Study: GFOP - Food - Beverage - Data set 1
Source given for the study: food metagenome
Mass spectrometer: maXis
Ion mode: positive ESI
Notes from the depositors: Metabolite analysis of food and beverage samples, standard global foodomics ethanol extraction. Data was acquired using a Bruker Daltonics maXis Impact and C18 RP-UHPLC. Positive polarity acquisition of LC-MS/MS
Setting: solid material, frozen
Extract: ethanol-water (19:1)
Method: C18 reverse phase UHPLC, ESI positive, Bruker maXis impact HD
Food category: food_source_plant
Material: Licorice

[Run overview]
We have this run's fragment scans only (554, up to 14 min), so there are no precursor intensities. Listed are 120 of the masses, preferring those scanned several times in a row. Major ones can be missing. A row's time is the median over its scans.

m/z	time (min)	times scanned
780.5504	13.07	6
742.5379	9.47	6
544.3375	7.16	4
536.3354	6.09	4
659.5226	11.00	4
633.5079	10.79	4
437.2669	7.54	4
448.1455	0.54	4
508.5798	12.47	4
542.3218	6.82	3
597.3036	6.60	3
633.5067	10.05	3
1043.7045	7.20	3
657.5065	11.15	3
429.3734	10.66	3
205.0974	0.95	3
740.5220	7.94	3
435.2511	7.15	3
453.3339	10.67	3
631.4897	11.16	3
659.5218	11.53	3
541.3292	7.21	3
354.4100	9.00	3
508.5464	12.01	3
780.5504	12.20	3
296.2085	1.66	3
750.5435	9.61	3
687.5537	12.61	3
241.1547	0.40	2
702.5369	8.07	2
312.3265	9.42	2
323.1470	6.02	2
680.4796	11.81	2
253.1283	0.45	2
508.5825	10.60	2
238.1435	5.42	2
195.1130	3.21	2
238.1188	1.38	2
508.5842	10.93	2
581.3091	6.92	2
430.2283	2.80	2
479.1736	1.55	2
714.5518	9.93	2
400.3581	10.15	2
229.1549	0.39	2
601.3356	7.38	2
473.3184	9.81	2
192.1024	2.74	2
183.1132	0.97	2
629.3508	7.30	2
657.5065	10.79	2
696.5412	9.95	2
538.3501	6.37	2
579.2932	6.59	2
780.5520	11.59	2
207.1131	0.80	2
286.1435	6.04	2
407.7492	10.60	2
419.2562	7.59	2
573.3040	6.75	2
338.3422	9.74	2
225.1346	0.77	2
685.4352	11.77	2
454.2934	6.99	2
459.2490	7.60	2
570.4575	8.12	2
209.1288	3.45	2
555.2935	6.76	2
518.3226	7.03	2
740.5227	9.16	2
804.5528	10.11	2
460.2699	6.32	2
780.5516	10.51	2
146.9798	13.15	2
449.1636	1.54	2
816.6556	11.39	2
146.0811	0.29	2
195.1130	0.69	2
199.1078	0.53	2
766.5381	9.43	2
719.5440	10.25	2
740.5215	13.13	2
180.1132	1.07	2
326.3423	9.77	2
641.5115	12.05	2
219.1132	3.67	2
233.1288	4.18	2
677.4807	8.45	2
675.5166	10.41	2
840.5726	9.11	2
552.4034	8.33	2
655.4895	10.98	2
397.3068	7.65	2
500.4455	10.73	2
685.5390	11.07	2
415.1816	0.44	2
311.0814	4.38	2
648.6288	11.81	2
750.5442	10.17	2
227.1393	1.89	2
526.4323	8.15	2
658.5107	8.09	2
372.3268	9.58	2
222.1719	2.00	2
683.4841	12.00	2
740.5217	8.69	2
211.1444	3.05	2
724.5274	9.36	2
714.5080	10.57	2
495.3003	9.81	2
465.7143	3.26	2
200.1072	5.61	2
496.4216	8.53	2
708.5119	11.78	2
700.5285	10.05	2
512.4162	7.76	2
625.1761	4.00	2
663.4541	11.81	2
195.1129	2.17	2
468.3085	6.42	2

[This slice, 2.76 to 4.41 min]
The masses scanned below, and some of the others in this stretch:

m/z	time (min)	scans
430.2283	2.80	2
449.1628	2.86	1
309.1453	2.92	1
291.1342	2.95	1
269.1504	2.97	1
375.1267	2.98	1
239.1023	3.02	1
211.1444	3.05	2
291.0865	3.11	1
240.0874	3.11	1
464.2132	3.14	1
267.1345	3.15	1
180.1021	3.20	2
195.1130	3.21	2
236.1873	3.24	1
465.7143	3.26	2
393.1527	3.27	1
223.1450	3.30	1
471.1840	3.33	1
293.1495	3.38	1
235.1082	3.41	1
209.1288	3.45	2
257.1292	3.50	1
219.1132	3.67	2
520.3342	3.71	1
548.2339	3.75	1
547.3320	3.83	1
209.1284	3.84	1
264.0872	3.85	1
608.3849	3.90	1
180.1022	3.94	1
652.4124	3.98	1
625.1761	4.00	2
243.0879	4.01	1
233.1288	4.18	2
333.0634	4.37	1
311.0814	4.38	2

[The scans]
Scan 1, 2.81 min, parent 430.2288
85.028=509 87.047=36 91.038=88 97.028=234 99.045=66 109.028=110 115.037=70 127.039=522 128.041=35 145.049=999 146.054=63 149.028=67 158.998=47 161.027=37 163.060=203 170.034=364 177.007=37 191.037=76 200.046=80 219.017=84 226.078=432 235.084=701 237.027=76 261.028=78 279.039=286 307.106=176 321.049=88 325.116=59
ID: Ion formula C17H36NO11+; adduct and structure open. A better scan would help confirm this.

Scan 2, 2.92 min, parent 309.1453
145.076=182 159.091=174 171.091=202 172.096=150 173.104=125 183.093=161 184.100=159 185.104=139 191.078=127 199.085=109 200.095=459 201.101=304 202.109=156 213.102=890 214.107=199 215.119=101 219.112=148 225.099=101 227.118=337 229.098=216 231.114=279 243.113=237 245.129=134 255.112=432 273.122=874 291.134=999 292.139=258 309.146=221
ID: Tentative composition C15H21N2O5+. Another ion of the same compound would help confirm this.

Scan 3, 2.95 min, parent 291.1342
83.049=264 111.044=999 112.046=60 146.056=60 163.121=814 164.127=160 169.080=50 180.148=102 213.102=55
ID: Likely formula C15H18N2O4 ([M+H]+, ion C15H19N2O4+).

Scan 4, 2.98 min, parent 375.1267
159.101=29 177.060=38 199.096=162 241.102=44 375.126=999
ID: Likely formula C14H24O10 ([M+Na]+, ion C14H24NaO10+).

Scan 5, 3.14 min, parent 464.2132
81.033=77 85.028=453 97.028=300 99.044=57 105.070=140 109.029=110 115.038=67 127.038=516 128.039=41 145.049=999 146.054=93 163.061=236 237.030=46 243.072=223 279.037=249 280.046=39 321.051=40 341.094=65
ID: [M+NH4]+ of C20H30O11; a weak lead is OCC1OC(OCC2OC(OCCc3ccccc3)C(O)C(O)C2O)C(O)C(O)C1O or something close to it. Likely class: Organooxygen compounds.
Structure candidates for C20H30O11 [M+NH4]+, most likely first:
- OCC1OC(OCC2OC(OCCc3ccccc3)C(O)C(O)C2O)C(O)C(O)C1O, p=26%
- Phenethyl sophoroside, OCC1OC(OC2C(OCCc3ccccc3)OC(CO)C(O)C2O)C(O)C(O)C1O, p=5%
- CC(OC1OC(COC2OC(CO)C(O)C(O)C2O)C(O)C(O)C1O)c1ccccc1, p=3%
- not listed, p=66%

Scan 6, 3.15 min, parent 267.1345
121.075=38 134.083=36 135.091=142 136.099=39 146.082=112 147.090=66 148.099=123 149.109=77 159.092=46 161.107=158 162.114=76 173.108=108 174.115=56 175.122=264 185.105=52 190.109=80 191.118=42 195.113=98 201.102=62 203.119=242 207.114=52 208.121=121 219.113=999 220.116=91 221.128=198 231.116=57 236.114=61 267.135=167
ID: Likely formula C13H18N2O4 ([M+H]+, ion C13H19N2O4+).

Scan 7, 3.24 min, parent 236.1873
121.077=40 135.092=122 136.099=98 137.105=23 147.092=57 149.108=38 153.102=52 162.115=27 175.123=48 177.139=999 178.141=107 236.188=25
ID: Tentative composition C12H22N5+. The call may need more than this one scan.

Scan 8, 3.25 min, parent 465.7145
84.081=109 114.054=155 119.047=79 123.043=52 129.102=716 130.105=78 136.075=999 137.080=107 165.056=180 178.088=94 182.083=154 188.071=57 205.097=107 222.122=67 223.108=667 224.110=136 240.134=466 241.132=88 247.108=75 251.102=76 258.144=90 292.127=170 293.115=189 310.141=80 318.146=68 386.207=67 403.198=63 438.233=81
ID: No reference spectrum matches. Formula: undetermined. By mass alone: 136.075 C8H10NO+, 114.054 C5H8NO2+, 84.081 C5H10N+. Possible markers: 136.075 (tyrosine immonium).

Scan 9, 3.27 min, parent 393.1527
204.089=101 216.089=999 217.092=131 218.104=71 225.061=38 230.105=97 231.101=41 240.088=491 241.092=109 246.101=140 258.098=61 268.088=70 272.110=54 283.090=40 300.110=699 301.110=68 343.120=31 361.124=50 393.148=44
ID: Assigned ions: 240.088 C12H10N5O+, 216.089 C10H10N5O+, 204.089 C9H10N5O+. [M+H]+ of C16H20N6O6; best candidate, uncertain: COC(=O)NC(C(=O)OC)C(O)Cc1c(C)nc2n(C)c3nc[nH]c3c(=O)n12. Likely class: Carboxylic acids and derivatives.
Structure candidates for C16H20N6O6 [M+H]+, most likely first:
- COC(=O)NC(C(=O)OC)C(O)Cc1c(C)nc2n(C)c3nc[nH]c3c(=O)n12, p=66%
- COC(=O)NC(CC(O)c1c(C)nc2n(C)c3nc[nH]c3c(=O)n12)C(=O)OC (in silico), p=3%
- not listed, p=31%

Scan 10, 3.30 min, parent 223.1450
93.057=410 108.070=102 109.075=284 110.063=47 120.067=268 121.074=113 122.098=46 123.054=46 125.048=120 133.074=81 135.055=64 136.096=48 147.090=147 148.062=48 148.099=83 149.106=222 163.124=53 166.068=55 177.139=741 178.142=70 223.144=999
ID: Tentative composition C12H19N2O2+. A better scan would help confirm this.

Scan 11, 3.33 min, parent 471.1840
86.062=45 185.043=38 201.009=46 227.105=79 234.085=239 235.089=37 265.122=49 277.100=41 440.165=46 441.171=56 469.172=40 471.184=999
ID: Ion formula C20H32NaO11+; adduct and structure open. A better scan would help confirm this.

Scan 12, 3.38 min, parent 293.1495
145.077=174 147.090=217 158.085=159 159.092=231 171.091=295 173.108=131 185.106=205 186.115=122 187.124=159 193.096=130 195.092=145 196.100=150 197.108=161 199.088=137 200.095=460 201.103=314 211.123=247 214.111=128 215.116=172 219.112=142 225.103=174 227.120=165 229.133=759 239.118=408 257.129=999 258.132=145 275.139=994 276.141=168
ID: Fragments: 275.139 C15H19N2O3+, 257.129 C15H17N2O2+, 239.118 C15H15N2O+, 229.133 C14H17N2O+, 211.123 C14H15N2+, 171.091 C11H11N2+. Tentative composition C15H21N2O4+.

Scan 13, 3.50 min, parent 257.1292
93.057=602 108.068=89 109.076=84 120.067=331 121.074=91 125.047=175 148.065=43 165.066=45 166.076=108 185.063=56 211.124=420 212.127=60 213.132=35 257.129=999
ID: Ion formula C15H17N2O2+; adduct and structure open. A better scan would help confirm this.

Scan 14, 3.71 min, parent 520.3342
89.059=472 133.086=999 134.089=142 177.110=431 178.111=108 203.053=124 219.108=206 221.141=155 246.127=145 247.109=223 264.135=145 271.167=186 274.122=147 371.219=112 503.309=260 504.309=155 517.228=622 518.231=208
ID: Ion formula C22H50NO12+; adduct and structure open. A better scan would help confirm this.

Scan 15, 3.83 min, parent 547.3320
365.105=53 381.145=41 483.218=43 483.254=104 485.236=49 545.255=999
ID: Ion formula C24H51O13+; adduct and structure open. A better scan would help confirm this. Much of the strong signal is not assigned to this ion.

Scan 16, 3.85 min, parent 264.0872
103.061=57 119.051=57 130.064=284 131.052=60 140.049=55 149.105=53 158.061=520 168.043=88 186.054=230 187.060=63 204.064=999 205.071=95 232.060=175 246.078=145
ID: Tentative composition C13H14NO5+. A better scan would help confirm this.

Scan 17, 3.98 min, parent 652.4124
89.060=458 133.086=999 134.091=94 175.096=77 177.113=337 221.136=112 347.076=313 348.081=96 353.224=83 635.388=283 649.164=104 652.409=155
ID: Assigned product ions: 353.224 C27H29+, 133.086 C6H13O3+, 89.060 C4H9O2+. [M+NH4]+ of C28H58O15; best candidate, uncertain: HO-PEG14-OH, OCCOCCOCCOCCOCCOCCOCCOCCOCCOCCOCCOCCOCCOCCO.
Structure candidates for C28H58O15 [M+NH4]+, most likely first:
- HO-PEG14-OH, OCCOCCOCCOCCOCCOCCOCCOCCOCCOCCOCCOCCOCCOCCO, p=59%
- not listed, p=41%

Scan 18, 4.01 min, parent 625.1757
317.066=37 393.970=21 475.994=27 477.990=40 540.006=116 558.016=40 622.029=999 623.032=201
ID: Ion formula C28H33O16+; adduct and structure open. Much of the strong signal is not assigned to this ion.

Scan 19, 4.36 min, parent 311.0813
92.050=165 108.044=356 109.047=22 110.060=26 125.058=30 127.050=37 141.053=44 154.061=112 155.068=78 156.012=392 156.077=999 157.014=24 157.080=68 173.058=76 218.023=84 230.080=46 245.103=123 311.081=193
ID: Assigned ions: 156.077 C6H10N3O2+, 156.012 C6H6NO2S+. Likely Sulfadimethoxine, COc1cc(NS(=O)(=O)c2ccc(N)cc2)nc(OC)n1 (C12H14N4O4S, [M+H]+). Likely class: Benzene and substituted derivatives.
Structure candidates for C12H14N4O4S [M+H]+, most likely first:
- Sulfadimethoxine, COc1cc(NS(=O)(=O)c2ccc(N)cc2)nc(OC)n1, p=79%
- sulphamoprine, COc1cc(OC)nc(NS(=O)(=O)c2ccc(N)cc2)n1, p=9%
- Sulfadoxine, COc1ncnc(NS(=O)(=O)c2ccc(N)cc2)c1OC, p=5%
- not listed, p=7%

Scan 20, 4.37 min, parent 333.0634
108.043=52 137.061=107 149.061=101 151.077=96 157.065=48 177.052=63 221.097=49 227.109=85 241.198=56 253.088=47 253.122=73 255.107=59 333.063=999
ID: Comes out with scan 19, and the two masses fit one molecule, C12H14N4O4S, as [M+H]+ there and [M+Na]+ here. So this ion is probably C12H14N4NaO4S+.

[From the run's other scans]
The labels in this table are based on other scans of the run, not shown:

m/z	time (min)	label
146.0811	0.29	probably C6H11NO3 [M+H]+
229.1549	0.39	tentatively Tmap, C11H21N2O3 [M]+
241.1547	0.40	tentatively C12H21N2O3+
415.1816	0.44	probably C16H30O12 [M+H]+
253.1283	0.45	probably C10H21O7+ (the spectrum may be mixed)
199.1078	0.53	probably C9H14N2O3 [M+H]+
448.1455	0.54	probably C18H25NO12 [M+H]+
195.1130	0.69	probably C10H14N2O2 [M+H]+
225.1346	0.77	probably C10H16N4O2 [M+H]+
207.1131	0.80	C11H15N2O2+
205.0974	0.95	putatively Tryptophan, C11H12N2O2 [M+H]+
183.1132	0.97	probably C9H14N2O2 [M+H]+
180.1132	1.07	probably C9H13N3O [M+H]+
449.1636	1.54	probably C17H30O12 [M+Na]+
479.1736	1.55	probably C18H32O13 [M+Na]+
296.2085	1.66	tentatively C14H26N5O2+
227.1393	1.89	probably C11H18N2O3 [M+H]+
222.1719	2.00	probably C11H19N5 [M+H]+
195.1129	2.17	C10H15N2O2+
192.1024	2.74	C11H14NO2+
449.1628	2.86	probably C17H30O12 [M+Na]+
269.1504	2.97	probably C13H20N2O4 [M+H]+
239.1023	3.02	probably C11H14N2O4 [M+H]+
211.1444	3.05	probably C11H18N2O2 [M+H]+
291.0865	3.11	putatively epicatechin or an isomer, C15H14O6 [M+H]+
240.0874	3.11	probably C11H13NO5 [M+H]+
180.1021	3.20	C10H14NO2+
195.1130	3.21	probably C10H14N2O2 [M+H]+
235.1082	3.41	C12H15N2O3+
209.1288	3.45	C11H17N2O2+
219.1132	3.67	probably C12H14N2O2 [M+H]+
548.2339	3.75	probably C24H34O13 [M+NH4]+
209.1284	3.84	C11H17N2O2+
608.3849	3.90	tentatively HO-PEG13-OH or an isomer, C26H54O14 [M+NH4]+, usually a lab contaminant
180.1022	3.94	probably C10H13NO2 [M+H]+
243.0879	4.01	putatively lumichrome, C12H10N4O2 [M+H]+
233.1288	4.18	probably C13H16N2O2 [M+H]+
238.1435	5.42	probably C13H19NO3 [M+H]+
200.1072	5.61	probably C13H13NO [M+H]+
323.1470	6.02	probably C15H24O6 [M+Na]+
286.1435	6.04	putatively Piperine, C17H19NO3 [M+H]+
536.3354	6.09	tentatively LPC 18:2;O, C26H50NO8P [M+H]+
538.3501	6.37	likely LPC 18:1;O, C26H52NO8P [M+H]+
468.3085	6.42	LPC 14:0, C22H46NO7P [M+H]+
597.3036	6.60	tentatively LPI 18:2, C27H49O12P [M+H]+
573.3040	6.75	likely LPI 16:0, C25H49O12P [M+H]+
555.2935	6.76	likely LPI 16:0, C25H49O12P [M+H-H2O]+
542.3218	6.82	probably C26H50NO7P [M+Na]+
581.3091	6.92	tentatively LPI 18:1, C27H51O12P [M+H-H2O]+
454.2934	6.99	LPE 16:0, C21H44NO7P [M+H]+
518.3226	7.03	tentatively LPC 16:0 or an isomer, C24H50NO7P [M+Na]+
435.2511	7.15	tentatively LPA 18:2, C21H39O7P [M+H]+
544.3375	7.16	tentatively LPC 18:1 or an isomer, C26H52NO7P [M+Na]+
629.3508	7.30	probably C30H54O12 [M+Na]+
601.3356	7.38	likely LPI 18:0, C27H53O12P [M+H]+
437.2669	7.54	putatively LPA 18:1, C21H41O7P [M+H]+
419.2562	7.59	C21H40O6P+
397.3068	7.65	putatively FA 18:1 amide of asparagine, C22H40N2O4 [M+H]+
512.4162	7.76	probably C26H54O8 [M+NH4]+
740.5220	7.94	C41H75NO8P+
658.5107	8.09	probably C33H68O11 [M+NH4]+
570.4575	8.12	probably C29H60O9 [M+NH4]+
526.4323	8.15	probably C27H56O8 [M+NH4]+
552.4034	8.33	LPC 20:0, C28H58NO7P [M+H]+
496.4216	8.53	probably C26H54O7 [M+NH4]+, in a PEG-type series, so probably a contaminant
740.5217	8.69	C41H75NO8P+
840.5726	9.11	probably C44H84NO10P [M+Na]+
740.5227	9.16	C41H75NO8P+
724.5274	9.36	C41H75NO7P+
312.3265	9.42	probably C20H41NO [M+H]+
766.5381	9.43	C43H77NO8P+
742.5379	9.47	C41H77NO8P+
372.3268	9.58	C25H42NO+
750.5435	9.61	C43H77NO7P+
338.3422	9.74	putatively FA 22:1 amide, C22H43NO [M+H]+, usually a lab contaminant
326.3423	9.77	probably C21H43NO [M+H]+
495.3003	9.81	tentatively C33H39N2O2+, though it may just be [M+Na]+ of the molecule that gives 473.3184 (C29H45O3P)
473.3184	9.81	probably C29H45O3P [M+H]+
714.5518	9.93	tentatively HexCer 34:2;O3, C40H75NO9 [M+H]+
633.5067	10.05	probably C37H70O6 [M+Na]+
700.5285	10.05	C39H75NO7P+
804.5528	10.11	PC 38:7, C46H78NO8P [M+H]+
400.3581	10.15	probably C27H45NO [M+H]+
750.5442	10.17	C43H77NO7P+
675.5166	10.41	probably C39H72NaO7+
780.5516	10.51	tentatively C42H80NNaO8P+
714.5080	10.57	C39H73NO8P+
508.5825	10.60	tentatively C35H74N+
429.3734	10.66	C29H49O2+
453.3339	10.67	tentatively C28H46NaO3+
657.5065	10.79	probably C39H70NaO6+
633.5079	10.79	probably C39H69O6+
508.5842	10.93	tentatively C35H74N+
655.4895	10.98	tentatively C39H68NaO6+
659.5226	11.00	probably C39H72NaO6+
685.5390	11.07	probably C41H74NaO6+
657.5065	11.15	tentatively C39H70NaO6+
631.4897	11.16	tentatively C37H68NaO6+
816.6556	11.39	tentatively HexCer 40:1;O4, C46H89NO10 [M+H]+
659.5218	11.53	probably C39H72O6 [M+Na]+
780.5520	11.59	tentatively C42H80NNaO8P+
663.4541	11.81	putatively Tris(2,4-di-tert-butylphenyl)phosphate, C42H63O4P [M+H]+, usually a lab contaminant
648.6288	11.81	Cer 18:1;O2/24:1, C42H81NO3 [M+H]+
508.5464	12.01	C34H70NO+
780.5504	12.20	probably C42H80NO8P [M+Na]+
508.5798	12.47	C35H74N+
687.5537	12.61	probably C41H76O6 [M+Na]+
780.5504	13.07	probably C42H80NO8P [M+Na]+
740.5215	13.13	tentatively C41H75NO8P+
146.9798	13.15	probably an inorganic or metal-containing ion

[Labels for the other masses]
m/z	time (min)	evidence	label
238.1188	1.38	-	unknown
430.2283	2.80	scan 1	probably C17H36NO11+
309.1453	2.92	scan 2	tentatively C15H21N2O5+
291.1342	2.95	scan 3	probably C15H18N2O4 [M+H]+
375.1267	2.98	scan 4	probably C14H24O10 [M+Na]+
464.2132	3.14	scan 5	tentatively OCC1OC(OCC2OC(OCCc3ccccc3)C(O)C(O)C2O)C(O)C(O)C1O or an isomer, C20H30O11 [M+NH4]+
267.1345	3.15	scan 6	probably C13H18N2O4 [M+H]+
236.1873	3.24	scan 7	tentatively C12H22N5+
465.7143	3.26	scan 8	unknown
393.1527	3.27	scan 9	tentatively COC(=O)NC(C(=O)OC)C(O)Cc1c(C)nc2n(C)c3nc[nH]c3c(=O)n12, C16H20N6O6 [M+H]+
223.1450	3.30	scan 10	tentatively C12H19N2O2+
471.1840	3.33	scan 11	probably C20H32NaO11+
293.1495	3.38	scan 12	tentatively C15H21N2O4+
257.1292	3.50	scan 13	probably C15H17N2O2+
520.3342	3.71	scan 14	probably C22H50NO12+
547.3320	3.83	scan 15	probably C24H51O13+ (the spectrum may be mixed)
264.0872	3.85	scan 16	tentatively C13H14NO5+
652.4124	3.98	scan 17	tentatively HO-PEG14-OH, C28H58O15 [M+NH4]+, usually a lab contaminant
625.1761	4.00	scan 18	probably C28H33O16+ (the spectrum may be mixed)
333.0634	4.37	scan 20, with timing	probably [M+Na]+ of the molecule that gives 311.0814 (likely Sulfadimethoxine), often an added standard
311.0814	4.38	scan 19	likely Sulfadimethoxine, C12H14N4O4S [M+H]+, often an added standard
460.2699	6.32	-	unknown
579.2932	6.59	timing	probably [M+H-H2O]+ of the molecule that gives 597.3036 (tentatively LPI 18:2)
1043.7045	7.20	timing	probably [2M+H]+ of the molecule that gives 544.3375 (tentatively LPC 18:1 or an isomer)
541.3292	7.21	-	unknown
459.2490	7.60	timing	probably [M+Na]+ of the molecule that gives 437.2669 (putatively LPA 18:1)
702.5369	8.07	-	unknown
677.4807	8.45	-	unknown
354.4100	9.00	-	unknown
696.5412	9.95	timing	probably [M+H-H2O]+ of the molecule that gives 714.5518 (tentatively HexCer 34:2;O3)
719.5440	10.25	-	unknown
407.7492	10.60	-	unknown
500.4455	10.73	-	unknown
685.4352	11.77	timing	probably [M+Na]+ of the molecule that gives 663.4541 (putatively Tris(2,4-di-tert-butylphenyl)phosphate), usually a lab contaminant
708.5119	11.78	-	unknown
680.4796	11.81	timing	probably [M+NH4]+ of the molecule that gives 663.4541 (putatively Tris(2,4-di-tert-butylphenyl)phosphate), usually a lab contaminant
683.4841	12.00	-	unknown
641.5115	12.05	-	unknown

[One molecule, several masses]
- At 4.38 min, 2 masses probably come from one molecule, likely Sulfadimethoxine (C12H14N4O4S), often an added standard: 311.0814 [M+H]+ and 333.0634 [M+Na]+.
- At 6.60 min, 2 masses probably come from one molecule, tentatively LPI 18:2 (C27H49O12P): 597.3036 [M+H]+ and 579.2932 [M+H-H2O]+.
- At 7.16 min, 2 masses probably come from one molecule, tentatively LPC 18:1 or an isomer (C26H52NO7P): 544.3375 [M+Na]+ and 1043.7045 [2M+H]+.
- At 7.54 min, 2 masses probably come from one molecule, putatively LPA 18:1 (C21H41O7P): 437.2669 [M+H]+ and 459.2490 [M+Na]+.
- At 9.93 min, 2 masses probably come from one molecule, tentatively HexCer 34:2;O3 (C40H75NO9): 714.5518 [M+H]+ and 696.5412 [M+H-H2O]+.
- At 11.81 min, 3 masses probably come from one molecule, putatively Tris(2,4-di-tert-butylphenyl)phosphate (C42H63O4P), usually a lab contaminant: 663.4541 [M+H]+, 685.4352 [M+Na]+ and 680.4796 [M+NH4]+.